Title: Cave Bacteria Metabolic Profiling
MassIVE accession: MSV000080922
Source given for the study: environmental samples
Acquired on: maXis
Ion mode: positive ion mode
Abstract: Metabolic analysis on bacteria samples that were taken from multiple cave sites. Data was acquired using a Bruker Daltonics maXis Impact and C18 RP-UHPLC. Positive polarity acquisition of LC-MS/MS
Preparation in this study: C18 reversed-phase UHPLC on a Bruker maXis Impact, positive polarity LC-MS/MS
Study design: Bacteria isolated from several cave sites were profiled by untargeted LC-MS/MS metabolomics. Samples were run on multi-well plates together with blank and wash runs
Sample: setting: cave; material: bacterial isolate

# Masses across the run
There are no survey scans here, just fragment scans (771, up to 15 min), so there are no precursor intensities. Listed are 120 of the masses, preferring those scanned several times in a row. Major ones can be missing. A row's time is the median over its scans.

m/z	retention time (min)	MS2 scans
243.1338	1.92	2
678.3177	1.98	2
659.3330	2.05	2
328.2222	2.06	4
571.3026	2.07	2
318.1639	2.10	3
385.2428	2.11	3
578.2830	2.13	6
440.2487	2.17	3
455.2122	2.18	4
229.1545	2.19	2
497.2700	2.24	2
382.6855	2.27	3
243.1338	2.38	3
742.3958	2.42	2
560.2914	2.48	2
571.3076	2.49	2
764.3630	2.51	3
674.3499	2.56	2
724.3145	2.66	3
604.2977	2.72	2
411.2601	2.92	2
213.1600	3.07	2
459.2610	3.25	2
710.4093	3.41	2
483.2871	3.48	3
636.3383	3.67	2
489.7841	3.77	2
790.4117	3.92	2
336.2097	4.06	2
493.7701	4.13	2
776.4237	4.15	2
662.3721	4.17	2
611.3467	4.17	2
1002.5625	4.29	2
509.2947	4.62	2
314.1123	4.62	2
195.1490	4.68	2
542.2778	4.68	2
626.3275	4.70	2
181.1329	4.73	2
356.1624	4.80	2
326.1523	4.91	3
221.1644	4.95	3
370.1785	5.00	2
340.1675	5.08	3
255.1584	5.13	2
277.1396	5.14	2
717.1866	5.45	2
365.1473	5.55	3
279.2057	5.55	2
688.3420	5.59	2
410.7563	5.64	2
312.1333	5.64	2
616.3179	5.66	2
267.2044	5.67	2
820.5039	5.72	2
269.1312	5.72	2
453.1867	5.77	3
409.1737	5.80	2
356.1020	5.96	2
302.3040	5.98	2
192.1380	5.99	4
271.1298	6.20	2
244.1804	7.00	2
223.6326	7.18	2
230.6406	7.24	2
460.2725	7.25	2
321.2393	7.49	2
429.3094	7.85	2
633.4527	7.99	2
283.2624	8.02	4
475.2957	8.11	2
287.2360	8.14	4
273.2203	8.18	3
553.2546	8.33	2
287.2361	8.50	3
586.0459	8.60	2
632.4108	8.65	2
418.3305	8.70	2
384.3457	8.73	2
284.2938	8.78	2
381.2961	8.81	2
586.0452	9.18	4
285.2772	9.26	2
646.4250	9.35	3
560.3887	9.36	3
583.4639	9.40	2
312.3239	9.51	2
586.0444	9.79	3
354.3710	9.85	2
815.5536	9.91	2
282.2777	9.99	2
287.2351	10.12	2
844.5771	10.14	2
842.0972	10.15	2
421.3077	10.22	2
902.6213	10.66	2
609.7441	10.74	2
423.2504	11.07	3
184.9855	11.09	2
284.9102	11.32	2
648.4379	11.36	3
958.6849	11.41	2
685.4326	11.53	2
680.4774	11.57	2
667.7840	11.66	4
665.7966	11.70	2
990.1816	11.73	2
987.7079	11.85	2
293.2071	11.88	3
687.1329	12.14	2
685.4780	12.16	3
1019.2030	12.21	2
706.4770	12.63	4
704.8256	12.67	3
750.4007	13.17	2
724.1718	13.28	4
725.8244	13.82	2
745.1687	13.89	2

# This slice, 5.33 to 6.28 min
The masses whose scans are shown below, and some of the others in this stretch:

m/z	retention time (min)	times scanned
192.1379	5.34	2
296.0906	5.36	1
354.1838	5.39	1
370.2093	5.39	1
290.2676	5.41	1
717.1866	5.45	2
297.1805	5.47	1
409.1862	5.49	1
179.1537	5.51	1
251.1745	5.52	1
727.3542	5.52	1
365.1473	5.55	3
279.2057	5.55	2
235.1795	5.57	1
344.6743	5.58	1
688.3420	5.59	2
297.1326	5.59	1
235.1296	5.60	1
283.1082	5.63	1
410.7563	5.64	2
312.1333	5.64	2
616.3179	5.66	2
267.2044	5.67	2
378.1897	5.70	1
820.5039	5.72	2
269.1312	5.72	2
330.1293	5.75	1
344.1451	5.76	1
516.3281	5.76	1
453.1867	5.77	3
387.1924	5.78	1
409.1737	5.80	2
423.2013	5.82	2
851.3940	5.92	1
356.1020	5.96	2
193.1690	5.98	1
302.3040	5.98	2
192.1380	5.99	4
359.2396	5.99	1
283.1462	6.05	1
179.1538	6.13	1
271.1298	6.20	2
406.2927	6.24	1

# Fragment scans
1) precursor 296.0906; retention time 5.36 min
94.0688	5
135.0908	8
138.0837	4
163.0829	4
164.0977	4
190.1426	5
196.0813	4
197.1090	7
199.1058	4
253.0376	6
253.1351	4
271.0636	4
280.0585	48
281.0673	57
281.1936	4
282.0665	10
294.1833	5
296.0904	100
Formula candidates: C10H19NO7P+ 0.11.

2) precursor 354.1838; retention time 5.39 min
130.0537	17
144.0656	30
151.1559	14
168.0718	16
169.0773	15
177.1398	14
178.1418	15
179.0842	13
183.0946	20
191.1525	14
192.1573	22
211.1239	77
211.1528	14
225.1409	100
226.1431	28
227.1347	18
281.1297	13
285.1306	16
Precursor loses C5H7NO3 to 225.1409. Ion formula probably C19H29ClNO3+.
Possible structures for C19H28ClNO3 [M+H]+ (probability):
- Makalikone ester, C=C(CC=CC=CCl)CC(OC(=O)C1CCC(=O)N1C)C(C)(C)C 40%
- other 60%

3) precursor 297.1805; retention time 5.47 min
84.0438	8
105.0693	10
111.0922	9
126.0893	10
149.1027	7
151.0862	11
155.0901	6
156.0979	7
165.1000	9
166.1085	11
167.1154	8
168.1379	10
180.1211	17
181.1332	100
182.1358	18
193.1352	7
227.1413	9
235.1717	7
By mass alone: 111.0922 C6H11N2+. Formula candidates: C15H25N2O4+ 0.26.

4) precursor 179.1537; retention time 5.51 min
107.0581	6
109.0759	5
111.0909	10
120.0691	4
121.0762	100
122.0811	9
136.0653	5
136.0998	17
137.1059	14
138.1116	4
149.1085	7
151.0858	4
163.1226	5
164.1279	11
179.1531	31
Precursor loses C3H6 to 137.1059. C11H19N2+; most likely C11H18N2 as [M+H]+. No structure assigned.

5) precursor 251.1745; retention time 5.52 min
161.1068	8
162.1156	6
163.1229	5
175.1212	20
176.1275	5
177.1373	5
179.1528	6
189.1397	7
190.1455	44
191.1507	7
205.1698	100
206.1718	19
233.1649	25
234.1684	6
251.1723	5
C14H23N2O2+; most likely C14H22N2O2 as [M+H]+. No structure assigned.

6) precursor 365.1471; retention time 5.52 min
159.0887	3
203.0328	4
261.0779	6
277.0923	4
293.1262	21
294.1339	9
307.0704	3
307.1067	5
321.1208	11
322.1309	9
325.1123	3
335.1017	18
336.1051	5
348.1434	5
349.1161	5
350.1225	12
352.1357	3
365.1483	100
Formula candidates: C19H20F3N2O2+ 0.64; C16H21N4O6+ 0.19. Top candidate: [M+H]+ of C19H19F3N2O2.

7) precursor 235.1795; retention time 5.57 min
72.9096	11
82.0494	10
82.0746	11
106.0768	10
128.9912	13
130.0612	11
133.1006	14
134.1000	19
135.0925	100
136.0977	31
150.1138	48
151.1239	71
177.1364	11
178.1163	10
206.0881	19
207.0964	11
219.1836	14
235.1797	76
By mass alone: 151.1239 C9H15N2+. Formula candidates: C14H23N2O+ 0.21.

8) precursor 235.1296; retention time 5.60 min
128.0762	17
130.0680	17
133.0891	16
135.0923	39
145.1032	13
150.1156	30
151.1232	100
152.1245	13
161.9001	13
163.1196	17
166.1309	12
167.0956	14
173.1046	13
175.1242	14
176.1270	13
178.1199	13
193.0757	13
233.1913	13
Not annotated.

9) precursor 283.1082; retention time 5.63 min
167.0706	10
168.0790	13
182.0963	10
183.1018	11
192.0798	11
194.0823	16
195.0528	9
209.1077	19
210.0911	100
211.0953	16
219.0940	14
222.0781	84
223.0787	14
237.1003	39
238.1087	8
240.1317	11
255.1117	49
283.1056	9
C16H15N2O3+; most likely C16H14N2O3 as [M+H]+. No structure assigned.

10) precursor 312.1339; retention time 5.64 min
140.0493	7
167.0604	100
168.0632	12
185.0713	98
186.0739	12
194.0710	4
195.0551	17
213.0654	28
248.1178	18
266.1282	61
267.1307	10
Precursor loses CH2O2 to 266.1282, CH2O2 + H2O to 248.1178. Tentatively CC(C)C(NC(=O)c1cc2c(cn1)[nH]c1ccccc12)C(=O)O (C17H17N3O3, [M+H]+).
Possible structures for C17H17N3O3 [M+H]+ (probability):
- CC(C)C(NC(=O)c1cc2c(cn1)[nH]c1ccccc12)C(=O)O 58%
- CC(C)C(NC(=O)c1nccc2c1[nH]c1ccccc12)C(=O)O (in silico) 5%
- other 37%

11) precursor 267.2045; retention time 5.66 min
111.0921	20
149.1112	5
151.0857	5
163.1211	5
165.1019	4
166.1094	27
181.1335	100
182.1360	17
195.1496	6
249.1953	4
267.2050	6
Formula candidates: C15H27N2O2+ 0.67. Top candidate: [M+H]+ of C15H26N2O2.

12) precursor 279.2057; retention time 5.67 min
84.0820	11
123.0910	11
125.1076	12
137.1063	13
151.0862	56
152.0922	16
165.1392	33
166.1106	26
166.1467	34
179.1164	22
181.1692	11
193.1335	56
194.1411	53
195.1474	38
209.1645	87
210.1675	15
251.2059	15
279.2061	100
By mass alone: 84.0820 C5H10N+. Formula candidates: C16H27N2O2+ 0.37.

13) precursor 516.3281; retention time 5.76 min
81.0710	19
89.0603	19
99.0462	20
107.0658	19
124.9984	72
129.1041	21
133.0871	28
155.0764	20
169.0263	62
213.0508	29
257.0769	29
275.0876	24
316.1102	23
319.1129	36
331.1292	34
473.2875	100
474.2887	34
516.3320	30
By mass alone: 129.1041 C6H13N2O+, 89.0603 C4H9O2+, 81.0710 C6H9+.

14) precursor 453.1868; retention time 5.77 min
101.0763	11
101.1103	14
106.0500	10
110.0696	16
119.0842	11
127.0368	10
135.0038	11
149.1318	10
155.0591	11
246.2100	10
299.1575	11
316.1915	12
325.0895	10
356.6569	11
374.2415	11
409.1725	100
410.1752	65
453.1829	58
Ion formula probably C24H30NaO7+. This ion alone may not settle the call. Some main peaks are unassigned, so the spectrum may be mixed.

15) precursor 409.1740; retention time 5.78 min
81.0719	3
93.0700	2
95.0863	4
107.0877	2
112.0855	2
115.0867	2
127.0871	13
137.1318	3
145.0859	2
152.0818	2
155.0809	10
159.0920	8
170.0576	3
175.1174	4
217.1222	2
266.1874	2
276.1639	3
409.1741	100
Ion formula probably C21H26N2NaO5+. This ion alone may not settle the call.

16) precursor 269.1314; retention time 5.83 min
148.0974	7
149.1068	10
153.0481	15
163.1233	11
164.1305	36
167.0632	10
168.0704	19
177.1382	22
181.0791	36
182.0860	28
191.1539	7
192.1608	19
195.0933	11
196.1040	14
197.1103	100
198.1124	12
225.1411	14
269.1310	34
Precursor loses CO2 to 225.1411. Formula candidates: C13H21N2O2S+ 0.63. Top candidate: [M+H]+ of C13H20N2O2S.

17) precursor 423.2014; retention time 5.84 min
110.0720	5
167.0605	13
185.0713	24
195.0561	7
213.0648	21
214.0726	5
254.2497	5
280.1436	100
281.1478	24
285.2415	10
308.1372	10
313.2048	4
Tentatively CC(C)CC(NC(=O)c1cc2c(cn1)[nH]c1ccccc12)C(=O)N1CCCC1C(=O)O or a related isomer (C23H26N4O4, [M+H]+). Class: Carboxylic acids and derivatives.

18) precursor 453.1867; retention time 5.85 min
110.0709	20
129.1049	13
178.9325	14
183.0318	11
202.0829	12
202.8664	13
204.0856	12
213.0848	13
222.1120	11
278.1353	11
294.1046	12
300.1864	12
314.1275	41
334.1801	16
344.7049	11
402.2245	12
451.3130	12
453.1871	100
Ion formula probably C24H30NaO7+. This ion alone may not settle the call. Some main peaks are unassigned, so the spectrum may be mixed.

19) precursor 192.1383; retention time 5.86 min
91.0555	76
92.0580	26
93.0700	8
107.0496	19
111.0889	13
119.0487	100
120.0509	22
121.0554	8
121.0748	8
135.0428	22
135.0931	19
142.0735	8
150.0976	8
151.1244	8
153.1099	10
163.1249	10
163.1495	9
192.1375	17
Composition C12H18NO+; not identified further.

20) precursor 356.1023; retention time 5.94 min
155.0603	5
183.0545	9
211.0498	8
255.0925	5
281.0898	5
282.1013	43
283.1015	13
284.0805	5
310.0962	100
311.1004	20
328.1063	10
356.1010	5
C21H14N3O3+; most likely C21H13N3O3 as [M+H]+. No structure assigned.
Possible structures for C21H13N3O3 [M+H]+ (probability):
- Pityriacitrin B, O=C(O)c1cc2c([nH]c3ccccc32)c(C(=O)c2c[nH]c3ccccc23)n1 43%
- O=C(O)c1cc2c([nH]c3ccccc32)c(=O)c(-c2c[nH]c3ccccc23)n1 10%
- other 47%

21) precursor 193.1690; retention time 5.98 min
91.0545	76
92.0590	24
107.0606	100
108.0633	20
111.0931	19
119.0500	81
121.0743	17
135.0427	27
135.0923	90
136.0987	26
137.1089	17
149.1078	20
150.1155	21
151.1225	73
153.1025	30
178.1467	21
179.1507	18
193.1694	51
Precursor loses C3H6 to 151.1225. Ion formula probably C12H21N2+.
Possible structures for C12H20N2 [M+H]+ (probability):
- 1-N,4-N-di(propan-2-yl)benzene-1,4-diamine, CC(C)Nc1ccc(NC(C)C)cc1 10%
- 2,5-Diisobutylpyrazine, CC(C)Cc1cnc(CC(C)C)cn1 8%
- 2,3,5-Trimethyl-6-(2-methylbutyl)pyrazine, CCC(C)Cc1nc(C)c(C)nc1C 6%
- Pyrazine, trimethyl(3-methylbutyl)-, Cc1nc(C)c(CCC(C)C)nc1C 4%
- other 72%

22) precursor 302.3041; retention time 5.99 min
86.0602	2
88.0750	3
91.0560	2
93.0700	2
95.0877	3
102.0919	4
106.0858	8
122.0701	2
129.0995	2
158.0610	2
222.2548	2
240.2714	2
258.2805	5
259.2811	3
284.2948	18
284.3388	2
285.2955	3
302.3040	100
Precursor loses H2O to 284.2948. Ion formula probably C18H40NO2+.

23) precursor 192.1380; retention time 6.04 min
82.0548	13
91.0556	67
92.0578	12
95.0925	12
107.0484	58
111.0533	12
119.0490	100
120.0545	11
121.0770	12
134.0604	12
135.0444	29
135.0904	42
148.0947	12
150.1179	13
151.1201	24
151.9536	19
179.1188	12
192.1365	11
C12H18NO+; most likely C12H17NO as [M+H]+. No structure assigned. Some main peaks are unassigned, so the spectrum may be mixed.

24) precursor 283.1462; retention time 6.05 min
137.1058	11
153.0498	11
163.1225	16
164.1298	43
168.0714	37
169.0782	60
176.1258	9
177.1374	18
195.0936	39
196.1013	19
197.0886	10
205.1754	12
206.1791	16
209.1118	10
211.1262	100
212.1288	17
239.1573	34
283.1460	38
Precursor loses CO2 to 239.1573. Formula candidates: C14H23N2O2S+ 0.12.

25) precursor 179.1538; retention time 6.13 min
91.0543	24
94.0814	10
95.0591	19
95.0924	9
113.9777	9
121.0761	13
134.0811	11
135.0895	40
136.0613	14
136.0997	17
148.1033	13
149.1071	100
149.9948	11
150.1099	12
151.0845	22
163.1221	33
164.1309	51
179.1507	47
C11H19N2+; most likely C11H18N2 as [M+H]+. No structure assigned.
Possible structures for C11H18N2 [M+H]+ (probability):
- 6-tert-butyl-N,N-dimethylpyridin-2-amine, CN(C)c1cccc(C(C)(C)C)n1 13%
- Cc1cnc(C)c(CCC(C)C)n1 6%
- 2,5-Dimethyl-3-(2-methylbutyl)pyrazine, CCC(C)Cc1nc(C)cnc1C 3%
- other 78%

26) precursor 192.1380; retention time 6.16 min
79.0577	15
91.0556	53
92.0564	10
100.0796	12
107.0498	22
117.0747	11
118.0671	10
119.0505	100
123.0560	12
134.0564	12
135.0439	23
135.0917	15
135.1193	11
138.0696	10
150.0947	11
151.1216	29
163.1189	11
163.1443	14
C12H18NO+; most likely C12H17NO as [M+H]+. No structure assigned. Some main peaks are unassigned, so the spectrum may be mixed.

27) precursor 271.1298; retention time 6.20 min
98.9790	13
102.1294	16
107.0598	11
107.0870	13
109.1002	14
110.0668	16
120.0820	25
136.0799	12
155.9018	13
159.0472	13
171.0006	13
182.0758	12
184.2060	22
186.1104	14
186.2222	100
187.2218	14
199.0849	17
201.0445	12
By mass alone: 107.0870 C8H11+, 102.1294 C6H16N+.

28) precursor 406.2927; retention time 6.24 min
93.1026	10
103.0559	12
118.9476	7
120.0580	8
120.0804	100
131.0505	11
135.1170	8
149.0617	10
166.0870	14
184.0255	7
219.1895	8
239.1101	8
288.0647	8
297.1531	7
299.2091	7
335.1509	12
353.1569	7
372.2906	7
Ion formula probably C24H40NO4+. Class: Carboxylic acids and derivatives.
Possible structures for C24H39NO4 [M+H]+ (probability):
- CCCCCCCCCCCCC(O)CC(=O)NC(Cc1ccccc1)C(=O)O (in silico) 8%
- 3-phenyl-2-(tetradecoxycarbonylamino)propanoic acid, CCCCCCCCCCCCCCOC(=O)NC(Cc1ccccc1)C(=O)O 6%
- other 86%

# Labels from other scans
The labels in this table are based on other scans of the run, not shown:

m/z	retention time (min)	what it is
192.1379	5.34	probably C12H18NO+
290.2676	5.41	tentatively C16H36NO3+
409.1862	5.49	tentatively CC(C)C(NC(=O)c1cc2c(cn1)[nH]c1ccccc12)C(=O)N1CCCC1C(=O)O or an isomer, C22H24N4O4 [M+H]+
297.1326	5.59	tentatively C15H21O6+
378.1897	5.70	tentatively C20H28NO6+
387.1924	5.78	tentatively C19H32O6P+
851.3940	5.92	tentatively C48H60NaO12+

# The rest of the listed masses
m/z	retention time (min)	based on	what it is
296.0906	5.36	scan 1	unknown
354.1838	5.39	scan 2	tentatively C19H29ClNO3+
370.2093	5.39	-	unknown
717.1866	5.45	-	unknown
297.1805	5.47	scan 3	unknown
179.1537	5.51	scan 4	probably C11H18N2 [M+H]+
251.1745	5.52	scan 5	probably C14H22N2O2 [M+H]+
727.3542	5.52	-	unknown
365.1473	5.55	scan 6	unknown
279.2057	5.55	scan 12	unknown
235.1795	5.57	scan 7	unknown
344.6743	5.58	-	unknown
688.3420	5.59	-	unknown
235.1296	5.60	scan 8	unknown
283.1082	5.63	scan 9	probably C16H14N2O3 [M+H]+
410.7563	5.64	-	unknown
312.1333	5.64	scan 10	tentatively CC(C)C(NC(=O)c1cc2c(cn1)[nH]c1ccccc12)C(=O)O, C17H17N3O3 [M+H]+
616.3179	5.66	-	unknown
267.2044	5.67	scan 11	unknown
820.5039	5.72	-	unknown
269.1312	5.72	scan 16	unknown
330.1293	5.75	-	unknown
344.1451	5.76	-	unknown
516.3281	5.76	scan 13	unknown
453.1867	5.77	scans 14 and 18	tentatively C24H30NaO7+ (the spectrum may be mixed)
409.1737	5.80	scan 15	tentatively C21H26N2NaO5+
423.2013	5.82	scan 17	tentatively CC(C)CC(NC(=O)c1cc2c(cn1)[nH]c1ccccc12)C(=O)N1CCCC1C(=O)O or an isomer, C23H26N4O4 [M+H]+
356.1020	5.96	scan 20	probably C21H13N3O3 [M+H]+
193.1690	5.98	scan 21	tentatively C12H21N2+
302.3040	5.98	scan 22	tentatively C18H40NO2+
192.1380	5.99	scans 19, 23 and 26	probably C12H17NO [M+H]+ (the spectrum may be mixed)
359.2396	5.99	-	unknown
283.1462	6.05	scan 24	unknown
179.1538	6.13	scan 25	probably C11H18N2 [M+H]+
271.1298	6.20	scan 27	unknown
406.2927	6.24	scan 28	tentatively C24H40NO4+